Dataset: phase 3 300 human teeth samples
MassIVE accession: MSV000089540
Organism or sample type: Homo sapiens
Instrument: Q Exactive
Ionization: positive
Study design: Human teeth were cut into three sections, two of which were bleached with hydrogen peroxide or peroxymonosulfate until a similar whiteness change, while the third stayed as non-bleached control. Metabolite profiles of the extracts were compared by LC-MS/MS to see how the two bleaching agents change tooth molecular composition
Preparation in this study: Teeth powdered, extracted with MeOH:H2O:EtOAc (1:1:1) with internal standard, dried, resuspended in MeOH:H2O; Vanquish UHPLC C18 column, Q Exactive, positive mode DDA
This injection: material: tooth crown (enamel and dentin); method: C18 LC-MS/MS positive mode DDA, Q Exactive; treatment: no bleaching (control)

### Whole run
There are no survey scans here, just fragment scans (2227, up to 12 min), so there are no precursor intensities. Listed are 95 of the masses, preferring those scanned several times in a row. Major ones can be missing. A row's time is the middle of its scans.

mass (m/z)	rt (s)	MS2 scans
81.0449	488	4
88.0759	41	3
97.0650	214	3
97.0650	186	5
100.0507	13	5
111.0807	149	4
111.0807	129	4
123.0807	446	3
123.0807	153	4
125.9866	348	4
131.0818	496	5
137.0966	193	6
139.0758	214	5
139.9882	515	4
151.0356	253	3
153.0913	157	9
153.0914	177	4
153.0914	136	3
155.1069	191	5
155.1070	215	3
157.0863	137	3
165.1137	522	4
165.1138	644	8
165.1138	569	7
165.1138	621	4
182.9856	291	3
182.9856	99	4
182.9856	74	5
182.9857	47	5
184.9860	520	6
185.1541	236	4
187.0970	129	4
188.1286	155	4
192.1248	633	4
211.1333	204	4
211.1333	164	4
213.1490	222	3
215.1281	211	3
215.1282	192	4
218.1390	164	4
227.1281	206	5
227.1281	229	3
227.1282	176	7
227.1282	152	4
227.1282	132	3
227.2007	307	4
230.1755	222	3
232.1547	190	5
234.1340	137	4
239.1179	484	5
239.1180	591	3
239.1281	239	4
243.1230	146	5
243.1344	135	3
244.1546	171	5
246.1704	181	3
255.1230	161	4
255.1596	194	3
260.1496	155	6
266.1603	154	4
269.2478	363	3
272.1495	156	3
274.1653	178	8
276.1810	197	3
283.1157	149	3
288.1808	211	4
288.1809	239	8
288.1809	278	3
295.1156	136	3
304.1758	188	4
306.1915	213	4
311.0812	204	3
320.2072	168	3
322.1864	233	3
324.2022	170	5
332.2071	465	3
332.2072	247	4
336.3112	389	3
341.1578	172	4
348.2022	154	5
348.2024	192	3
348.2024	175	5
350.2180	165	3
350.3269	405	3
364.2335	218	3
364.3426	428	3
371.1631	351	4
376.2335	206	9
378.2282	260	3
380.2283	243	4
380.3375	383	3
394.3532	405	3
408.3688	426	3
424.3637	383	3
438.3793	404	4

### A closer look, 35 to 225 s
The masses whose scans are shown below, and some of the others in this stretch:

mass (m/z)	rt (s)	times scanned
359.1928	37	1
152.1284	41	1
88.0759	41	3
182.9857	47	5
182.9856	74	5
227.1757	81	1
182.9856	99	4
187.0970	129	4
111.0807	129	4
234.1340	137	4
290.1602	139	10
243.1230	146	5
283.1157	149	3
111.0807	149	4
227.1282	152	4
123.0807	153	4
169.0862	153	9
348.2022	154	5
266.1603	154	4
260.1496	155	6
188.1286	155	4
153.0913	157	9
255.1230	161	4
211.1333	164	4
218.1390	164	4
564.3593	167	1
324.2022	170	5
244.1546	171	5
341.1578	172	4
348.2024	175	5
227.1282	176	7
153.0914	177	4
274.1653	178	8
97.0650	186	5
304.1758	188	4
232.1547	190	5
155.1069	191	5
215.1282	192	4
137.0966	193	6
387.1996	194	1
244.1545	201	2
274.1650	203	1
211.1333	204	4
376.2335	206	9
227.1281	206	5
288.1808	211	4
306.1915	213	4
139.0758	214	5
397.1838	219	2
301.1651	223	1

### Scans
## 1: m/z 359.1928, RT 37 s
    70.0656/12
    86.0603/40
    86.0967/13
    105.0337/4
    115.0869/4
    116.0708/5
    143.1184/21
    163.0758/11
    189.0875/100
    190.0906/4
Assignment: C15H27N4O6+; most likely C15H26N4O6 as [M+H]+. No structure assigned. Confidence 0.97. Class: Carboxylic acids and derivatives.
Peak assignments: 189.0875: C7H13N2O4+; 163.0758: C10H11O2+; 143.1184: C7H15N2O+; 116.0708: C5H10NO2+; 86.0967: C5H12N+; 86.0603: C4H8NO+; 70.0656: C4H8N+
Structure candidates for C15H26N4O6 [M+H]+, most likely first: 0.10 CC(C)CC(NC(=O)CN)C(=O)N1CC(O)CC1C(=O)NCC(=O)O (in silico); 0.04 CCC(C)C(NC(=O)CN)C(=O)N1CC(O)CC1C(=O)NCC(=O)O (in silico); 0.86 not listed

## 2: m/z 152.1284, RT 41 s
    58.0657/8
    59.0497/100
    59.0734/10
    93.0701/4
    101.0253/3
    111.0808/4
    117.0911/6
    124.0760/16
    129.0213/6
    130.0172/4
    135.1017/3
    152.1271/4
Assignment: C6H18NO3+; most likely C6H14O3 as [M+NH4]+. No structure assigned. Confidence 0.94.
Peak assignments: 152.1271: precursor; 117.0911: C6H13O2+; 59.0497: C3H7O+
Structure candidates for C6H14O3 [M+NH4]+, most likely first: 0.12 poly(propylene glycol) macromolecule, CC(O)COC(C)CO; 0.07 1,1'-oxydi-2-propanol, CC(O)COCC(C)O; 0.81 not listed

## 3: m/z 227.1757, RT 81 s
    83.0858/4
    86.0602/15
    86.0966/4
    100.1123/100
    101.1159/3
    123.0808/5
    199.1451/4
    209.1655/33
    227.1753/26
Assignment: Composition C12H23N2O2+; not identified further. Confidence 1.00.
Peak assignments: 227.1753: precursor; 209.1655: C12H21N2O+; 199.1451: C10H19N2O2+; 100.1123: C6H14N+; 86.0966: C5H12N+; 86.0602: C4H8NO+

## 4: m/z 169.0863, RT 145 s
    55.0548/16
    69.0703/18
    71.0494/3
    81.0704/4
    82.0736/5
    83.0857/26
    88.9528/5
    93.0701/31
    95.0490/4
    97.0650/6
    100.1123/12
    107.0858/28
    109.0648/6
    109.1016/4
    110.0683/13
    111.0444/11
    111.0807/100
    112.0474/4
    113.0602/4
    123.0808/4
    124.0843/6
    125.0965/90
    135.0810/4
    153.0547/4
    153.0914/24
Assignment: Composition C9H13O3+; not identified further. Confidence 1.00.
Peak assignments: 125.0965: C8H13O+; 111.0807: C7H11O+; 111.0444: C6H7O2+; 109.0648: C7H9O+; 107.0858: C8H11+; 97.0650: C6H9O+; 93.0701: C7H9+; 83.0857: C6H11+; 69.0703: C5H9+; 55.0548: C4H7+

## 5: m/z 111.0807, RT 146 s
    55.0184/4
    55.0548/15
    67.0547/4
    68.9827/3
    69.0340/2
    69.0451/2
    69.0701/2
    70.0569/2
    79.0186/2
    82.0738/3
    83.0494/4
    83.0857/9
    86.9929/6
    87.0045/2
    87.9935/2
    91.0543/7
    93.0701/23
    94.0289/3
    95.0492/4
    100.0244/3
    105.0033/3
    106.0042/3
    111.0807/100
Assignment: Composition C7H11O+; not identified further. Confidence 1.00.
Peak assignments: 111.0807: precursor; 95.0492: C6H7O+; 93.0701: C7H9+; 83.0857: C6H11+; 83.0494: C5H7O+; 69.0701: C5H9+; 69.0340: C4H5O+; 67.0547: C5H7+; 55.0548: C4H7+; 55.0184: C3H3O+

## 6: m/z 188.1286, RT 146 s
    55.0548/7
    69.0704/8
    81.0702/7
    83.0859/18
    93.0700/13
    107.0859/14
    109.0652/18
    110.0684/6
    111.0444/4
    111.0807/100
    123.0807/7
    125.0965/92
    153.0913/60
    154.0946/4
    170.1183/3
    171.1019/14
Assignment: Composition C9H18NO3+; not identified further. Confidence 1.00. Class: Lactones.
Peak assignments: 171.1019: C9H15O3+; 153.0913: C9H13O2+; 125.0965: C8H13O+; 111.0807: C7H11O+; 111.0444: C6H7O2+; 109.0652: C7H9O+; 107.0859: C8H11+; 93.0700: C7H9+; 83.0859: C6H11+; 81.0702: C6H9+; 69.0704: C5H9+; 55.0548: C4H7+

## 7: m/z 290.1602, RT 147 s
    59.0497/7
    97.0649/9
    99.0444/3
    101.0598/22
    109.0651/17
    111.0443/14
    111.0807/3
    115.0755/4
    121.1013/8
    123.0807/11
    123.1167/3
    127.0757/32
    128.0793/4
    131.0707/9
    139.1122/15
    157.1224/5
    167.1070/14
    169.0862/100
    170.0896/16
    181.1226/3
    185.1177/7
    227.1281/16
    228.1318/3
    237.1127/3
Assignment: Composition C13H24NO6+; not identified further. Confidence 0.99.
Peak assignments: 227.1281: C12H19O4+; 185.1177: C10H17O3+; 169.0862: C9H13O3+; 167.1070: C10H15O2+; 157.1224: C9H17O2+; 139.1122: C9H15O+; 131.0707: C6H11O3+; 127.0757: C7H11O2+; 121.1013: C9H13+; 115.0755: C6H11O2+; 111.0443: C6H7O2+; 109.0651: C7H9O+; 101.0598: C5H9O2+; 97.0649: C6H9O+; 59.0497: C3H7O+

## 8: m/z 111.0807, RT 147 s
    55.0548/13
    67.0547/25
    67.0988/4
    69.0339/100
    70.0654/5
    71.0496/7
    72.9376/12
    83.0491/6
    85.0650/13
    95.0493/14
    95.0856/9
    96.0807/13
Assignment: C7H11O+; most likely C7H10O as [M+H]+. No structure assigned. Confidence 0.91.
Peak assignments: 95.0493: C6H7O+; 85.0650: C5H9O+; 83.0491: C5H7O+; 71.0496: C4H7O+; 69.0339: C4H5O+; 67.0547: C5H7+; 55.0548: C4H7+
Structure candidates for C7H10O [M+H]+, most likely first: 0.17 hept-5-en-3-yn-2-ol, CC=CC#CC(C)O; 0.04 2-Propylfuran, CCCc1ccco1; 0.03 hepta-1,3-dien-1-one, CCCC=CC=C=O; 0.03 2-(Propan-2-yl)furan, CC(C)c1ccco1; 0.73 not listed

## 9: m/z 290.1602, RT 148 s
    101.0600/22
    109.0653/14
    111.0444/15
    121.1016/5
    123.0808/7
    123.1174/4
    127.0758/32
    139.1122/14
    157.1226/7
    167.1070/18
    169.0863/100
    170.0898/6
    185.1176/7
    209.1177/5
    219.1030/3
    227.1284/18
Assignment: Composition C13H24NO6+; not identified further. Confidence 0.99.
Peak assignments: 227.1284: C12H19O4+; 209.1177: C12H17O3+; 185.1176: C10H17O3+; 169.0863: C9H13O3+; 167.1070: C10H15O2+; 157.1226: C9H17O2+; 139.1122: C9H15O+; 127.0758: C7H11O2+; 121.1016: C9H13+; 111.0444: C6H7O2+; 109.0653: C7H9O+; 101.0600: C5H9O2+

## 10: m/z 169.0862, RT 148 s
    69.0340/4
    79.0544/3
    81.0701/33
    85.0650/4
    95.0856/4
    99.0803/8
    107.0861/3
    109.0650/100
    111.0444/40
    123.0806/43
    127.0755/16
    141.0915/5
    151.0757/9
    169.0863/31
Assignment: Composition C9H13O3+; not identified further. Confidence 1.00.
Peak assignments: 169.0863: precursor; 151.0757: C9H11O2+; 141.0915: C8H13O2+; 127.0755: C7H11O2+; 111.0444: C6H7O2+; 109.0650: C7H9O+; 99.0803: C6H11O+; 81.0701: C6H9+; 69.0340: C4H5O+

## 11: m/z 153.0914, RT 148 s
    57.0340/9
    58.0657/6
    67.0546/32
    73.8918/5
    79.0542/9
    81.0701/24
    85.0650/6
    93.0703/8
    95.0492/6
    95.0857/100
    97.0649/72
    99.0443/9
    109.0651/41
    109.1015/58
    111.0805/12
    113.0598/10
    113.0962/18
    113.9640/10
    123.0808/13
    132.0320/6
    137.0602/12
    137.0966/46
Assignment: Composition C9H13O2+; not identified further. Confidence 1.00.
Peak assignments: 137.0602: C8H9O2+; 113.0598: C6H9O2+; 111.0805: C7H11O+; 109.1015: C8H13+; 109.0651: C7H9O+; 99.0443: C5H7O2+; 97.0649: C6H9O+; 95.0857: C7H11+; 95.0492: C6H7O+; 93.0703: C7H9+; 85.0650: C5H9O+; 81.0701: C6H9+; 79.0542: C6H7+; 67.0546: C5H7+; 57.0340: C3H5O+

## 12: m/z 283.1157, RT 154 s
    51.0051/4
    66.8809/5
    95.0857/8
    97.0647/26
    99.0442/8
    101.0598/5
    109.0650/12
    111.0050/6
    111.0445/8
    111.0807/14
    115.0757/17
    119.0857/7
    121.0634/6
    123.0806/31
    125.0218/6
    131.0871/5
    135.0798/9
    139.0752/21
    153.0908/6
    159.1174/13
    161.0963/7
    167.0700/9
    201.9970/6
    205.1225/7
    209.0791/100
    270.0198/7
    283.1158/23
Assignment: C12H20NaO6+; most likely C12H20O6 as [M+Na]+. No structure assigned. Confidence 0.90.
Peak assignments: 283.1158: precursor; 209.0791: C9H14NaO4+; 167.0700: C9H11O3+; 161.0963: C11H13O+; 153.0908: C9H13O2+; 139.0752: C8H11O2+; 125.0218: C4H6NaO3+; 121.0634: C6H10NaO+; 119.0857: C9H11+; 115.0757: C6H11O2+; 111.0807: C7H11O+; 111.0445: C6H7O2+; 111.0050: C3H4NaO3+; 109.0650: C7H9O+; 101.0598: C5H9O2+; 99.0442: C5H7O2+; 97.0647: C6H9O+; 95.0857: C7H11+

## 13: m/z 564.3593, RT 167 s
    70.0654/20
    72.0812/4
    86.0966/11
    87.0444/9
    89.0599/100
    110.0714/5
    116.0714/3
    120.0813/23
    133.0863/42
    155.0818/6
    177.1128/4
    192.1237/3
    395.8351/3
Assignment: Composition C24H54NO13+; not identified further. Confidence 1.00. Class: Organooxygen compounds.
Peak assignments: 177.1128: C8H17O4+; 133.0863: C6H13O3+; 89.0599: C4H9O2+; 87.0444: C4H7O2+

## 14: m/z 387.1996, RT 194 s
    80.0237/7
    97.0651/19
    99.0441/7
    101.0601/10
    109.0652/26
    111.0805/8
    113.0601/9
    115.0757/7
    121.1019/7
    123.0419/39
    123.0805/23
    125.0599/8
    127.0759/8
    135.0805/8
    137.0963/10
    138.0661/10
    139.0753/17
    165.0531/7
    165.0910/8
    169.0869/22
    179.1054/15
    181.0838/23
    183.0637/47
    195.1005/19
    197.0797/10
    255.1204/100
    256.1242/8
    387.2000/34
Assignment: C17H32NaO8+; most likely C17H32O8 as [M+Na]+. No structure assigned. Confidence 0.95.
Peak assignments: 387.2000: precursor; 255.1204: C11H20NaO5+; 197.0797: C8H14NaO4+; 195.1005: C9H16NaO3+; 183.0637: C7H12NaO4+; 181.0838: C8H14NaO3+; 179.1054: C9H16NaO2+; 169.0869: C9H13O3+; 165.0910: C10H13O2+; 165.0531: C7H10NaO3+; 139.0753: C8H11O2+; 137.0963: C9H13O+; 135.0805: C9H11O+; 127.0759: C7H11O2+; 125.0599: C7H9O2+; 123.0419: C5H8NaO2+; 121.1019: C9H13+; 115.0757: C6H11O2+; 113.0601: C6H9O2+; 111.0805: C7H11O+; 109.0652: C7H9O+; 101.0601: C5H9O2+; 99.0441: C5H7O2+; 97.0651: C6H9O+

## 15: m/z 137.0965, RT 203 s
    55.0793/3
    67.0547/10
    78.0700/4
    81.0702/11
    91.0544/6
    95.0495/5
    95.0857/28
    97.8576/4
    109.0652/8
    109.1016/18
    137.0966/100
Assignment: Composition C9H13O+; not identified further. Confidence 1.00.
Peak assignments: 137.0966: precursor; 109.1016: C8H13+; 109.0652: C7H9O+; 95.0857: C7H11+; 95.0495: C6H7O+; 91.0544: C7H7+; 81.0702: C6H9+; 67.0547: C5H7+
Structure candidates for C9H12O [M+H]+, most likely first: 0.05 4-Ethyl-2-methylphenol, CCc1ccc(O)c(C)c1; 0.04 2-Ethyl-6-methylphenol, CCc1cccc(C)c1O; 0.04 Cc1ccc(C(C)O)cc1; 0.03 2-Ethyl-4-methylphenol, CCc1cc(C)ccc1O; 0.84 not listed

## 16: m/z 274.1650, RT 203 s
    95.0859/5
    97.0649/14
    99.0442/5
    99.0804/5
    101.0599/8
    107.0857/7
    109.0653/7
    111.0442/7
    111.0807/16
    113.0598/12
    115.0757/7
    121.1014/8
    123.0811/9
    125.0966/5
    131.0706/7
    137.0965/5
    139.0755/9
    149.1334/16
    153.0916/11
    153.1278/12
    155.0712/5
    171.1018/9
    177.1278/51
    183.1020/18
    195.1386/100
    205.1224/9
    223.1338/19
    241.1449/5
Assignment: Tentative composition C13H24NO5+. Confidence 0.75.
Peak assignments: 195.1386: C12H19O2+; 183.1020: C10H15O3+; 177.1278: C12H17O+; 171.1018: C9H15O3+; 155.0712: C8H11O3+; 153.1278: C10H17O+; 153.0916: C9H13O2+; 149.1334: C11H17+; 139.0755: C8H11O2+; 137.0965: C9H13O+; 131.0706: C6H11O3+; 125.0966: C8H13O+; 121.1014: C9H13+; 115.0757: C6H11O2+; 113.0598: C6H9O2+; 111.0807: C7H11O+; 111.0442: C6H7O2+; 109.0653: C7H9O+; 107.0857: C8H11+; 101.0599: C5H9O2+; 99.0804: C6H11O+; 99.0442: C5H7O2+; 97.0649: C6H9O+; 95.0859: C7H11+

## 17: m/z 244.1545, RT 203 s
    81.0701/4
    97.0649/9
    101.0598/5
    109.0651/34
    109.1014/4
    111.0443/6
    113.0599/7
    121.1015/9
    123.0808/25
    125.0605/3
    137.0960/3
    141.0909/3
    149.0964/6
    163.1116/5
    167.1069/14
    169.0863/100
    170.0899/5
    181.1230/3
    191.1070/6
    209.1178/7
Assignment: C12H22NO4+; most likely C12H18O4 as [M+NH4]+. No structure assigned. Confidence 0.99.
Peak assignments: 209.1178: C12H17O3+; 191.1070: C12H15O2+; 169.0863: C9H13O3+; 167.1069: C10H15O2+; 163.1116: C11H15O+; 149.0964: C10H13O+; 121.1015: C9H13+; 113.0599: C6H9O2+; 111.0443: C6H7O2+; 109.0651: C7H9O+; 101.0598: C5H9O2+; 97.0649: C6H9O+; 81.0701: C6H9+

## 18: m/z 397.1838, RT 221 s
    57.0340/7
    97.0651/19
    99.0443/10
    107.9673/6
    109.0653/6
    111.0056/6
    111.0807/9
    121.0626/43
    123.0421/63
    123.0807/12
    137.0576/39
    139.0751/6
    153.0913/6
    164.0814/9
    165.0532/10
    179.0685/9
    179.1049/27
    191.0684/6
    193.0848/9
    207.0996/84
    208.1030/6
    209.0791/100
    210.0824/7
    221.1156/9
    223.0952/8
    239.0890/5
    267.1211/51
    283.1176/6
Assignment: C18H30NaO8+; most likely C18H30O8 as [M+Na]+. No structure assigned. Confidence 0.92.
Peak assignments: 283.1176: C14H19O6+; 267.1211: C12H20NaO5+; 239.0890: C10H16NaO5+; 223.0952: C10H16NaO4+; 221.1156: C11H18NaO3+; 209.0791: C9H14NaO4+; 207.0996: C10H16NaO3+; 193.0848: C9H14NaO3+; 191.0684: C9H12NaO3+; 179.1049: C9H16NaO2+; 179.0685: C8H12NaO3+; 165.0532: C7H10NaO3+; 153.0913: C9H13O2+; 139.0751: C8H11O2+; 137.0576: C6H10NaO2+; 123.0421: C5H8NaO2+; 121.0626: C6H10NaO+; 111.0807: C7H11O+; 111.0056: C3H4NaO3+; 109.0653: C7H9O+; 99.0443: C5H7O2+; 97.0651: C6H9O+; 57.0340: C3H5O+

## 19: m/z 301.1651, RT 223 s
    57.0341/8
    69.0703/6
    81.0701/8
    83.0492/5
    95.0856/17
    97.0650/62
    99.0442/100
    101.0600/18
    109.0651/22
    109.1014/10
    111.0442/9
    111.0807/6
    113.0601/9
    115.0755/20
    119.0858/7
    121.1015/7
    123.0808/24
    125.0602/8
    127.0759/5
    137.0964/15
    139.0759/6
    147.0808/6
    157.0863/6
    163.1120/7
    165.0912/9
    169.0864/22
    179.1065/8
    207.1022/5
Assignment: Composition C15H25O6+; not identified further. Confidence 0.92.
Peak assignments: 207.1022: C12H15O3+; 179.1065: C11H15O2+; 169.0864: C9H13O3+; 165.0912: C10H13O2+; 163.1120: C11H15O+; 157.0863: C8H13O3+; 147.0808: C10H11O+; 139.0759: C8H11O2+; 137.0964: C9H13O+; 127.0759: C7H11O2+; 125.0602: C7H9O2+; 121.1015: C9H13+; 119.0858: C9H11+; 115.0755: C6H11O2+; 113.0601: C6H9O2+; 111.0807: C7H11O+; 111.0442: C6H7O2+; 109.1014: C8H13+; 109.0651: C7H9O+; 101.0600: C5H9O2+; 99.0442: C5H7O2+; 97.0650: C6H9O+; 95.0856: C7H11+; 83.0492: C5H7O+; 81.0701: C6H9+; 69.0703: C5H9+; 57.0341: C3H5O+

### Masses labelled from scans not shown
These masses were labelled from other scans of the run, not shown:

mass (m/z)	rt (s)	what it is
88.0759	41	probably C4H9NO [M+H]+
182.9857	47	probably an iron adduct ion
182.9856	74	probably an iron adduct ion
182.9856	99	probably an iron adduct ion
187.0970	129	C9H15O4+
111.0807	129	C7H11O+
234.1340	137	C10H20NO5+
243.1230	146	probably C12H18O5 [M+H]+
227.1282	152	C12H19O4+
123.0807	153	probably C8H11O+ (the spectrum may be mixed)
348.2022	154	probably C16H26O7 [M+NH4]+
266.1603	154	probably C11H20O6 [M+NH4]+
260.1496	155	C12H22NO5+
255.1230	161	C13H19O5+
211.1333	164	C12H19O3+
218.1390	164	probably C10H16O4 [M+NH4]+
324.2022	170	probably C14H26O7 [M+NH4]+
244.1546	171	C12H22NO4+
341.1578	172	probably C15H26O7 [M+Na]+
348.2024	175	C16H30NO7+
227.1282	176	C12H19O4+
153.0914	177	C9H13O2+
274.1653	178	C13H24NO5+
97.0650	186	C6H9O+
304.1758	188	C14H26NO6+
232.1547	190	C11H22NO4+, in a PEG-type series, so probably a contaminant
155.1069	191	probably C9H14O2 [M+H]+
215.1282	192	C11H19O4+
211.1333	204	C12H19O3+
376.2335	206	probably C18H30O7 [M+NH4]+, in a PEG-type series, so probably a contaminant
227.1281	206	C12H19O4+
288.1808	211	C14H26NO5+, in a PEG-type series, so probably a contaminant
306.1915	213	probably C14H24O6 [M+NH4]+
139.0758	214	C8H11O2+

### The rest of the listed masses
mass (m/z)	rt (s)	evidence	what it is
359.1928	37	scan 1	probably C15H26N4O6 [M+H]+
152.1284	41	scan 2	probably C6H14O3 [M+NH4]+
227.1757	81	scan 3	C12H23N2O2+
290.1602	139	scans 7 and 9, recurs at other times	C13H24NO6+ (perhaps background, or a peak's tail)
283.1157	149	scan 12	probably C12H20O6 [M+Na]+
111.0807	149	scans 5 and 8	probably C7H10O [M+H]+
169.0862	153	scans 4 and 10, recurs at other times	C9H13O3+ (perhaps background, or a peak's tail)
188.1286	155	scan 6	C9H18NO3+
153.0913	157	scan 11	C9H13O2+
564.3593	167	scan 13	C24H54NO13+
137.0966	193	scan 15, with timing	probably [M+H-H2O]+ of the molecule that gives 155.1069 (C9H14O2)
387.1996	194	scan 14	probably C17H32O8 [M+Na]+
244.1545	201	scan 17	probably C12H18O4 [M+NH4]+, in a PEG-type series, so probably a contaminant
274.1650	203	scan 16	tentatively C13H24NO5+
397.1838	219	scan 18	probably C18H30O8 [M+Na]+
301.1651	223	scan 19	C15H25O6+

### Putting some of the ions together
- At 191 s, 2 masses probably come from one molecule, C9H14O2: 155.1069 [M+H]+ and 137.0966 [M+H-H2O]+.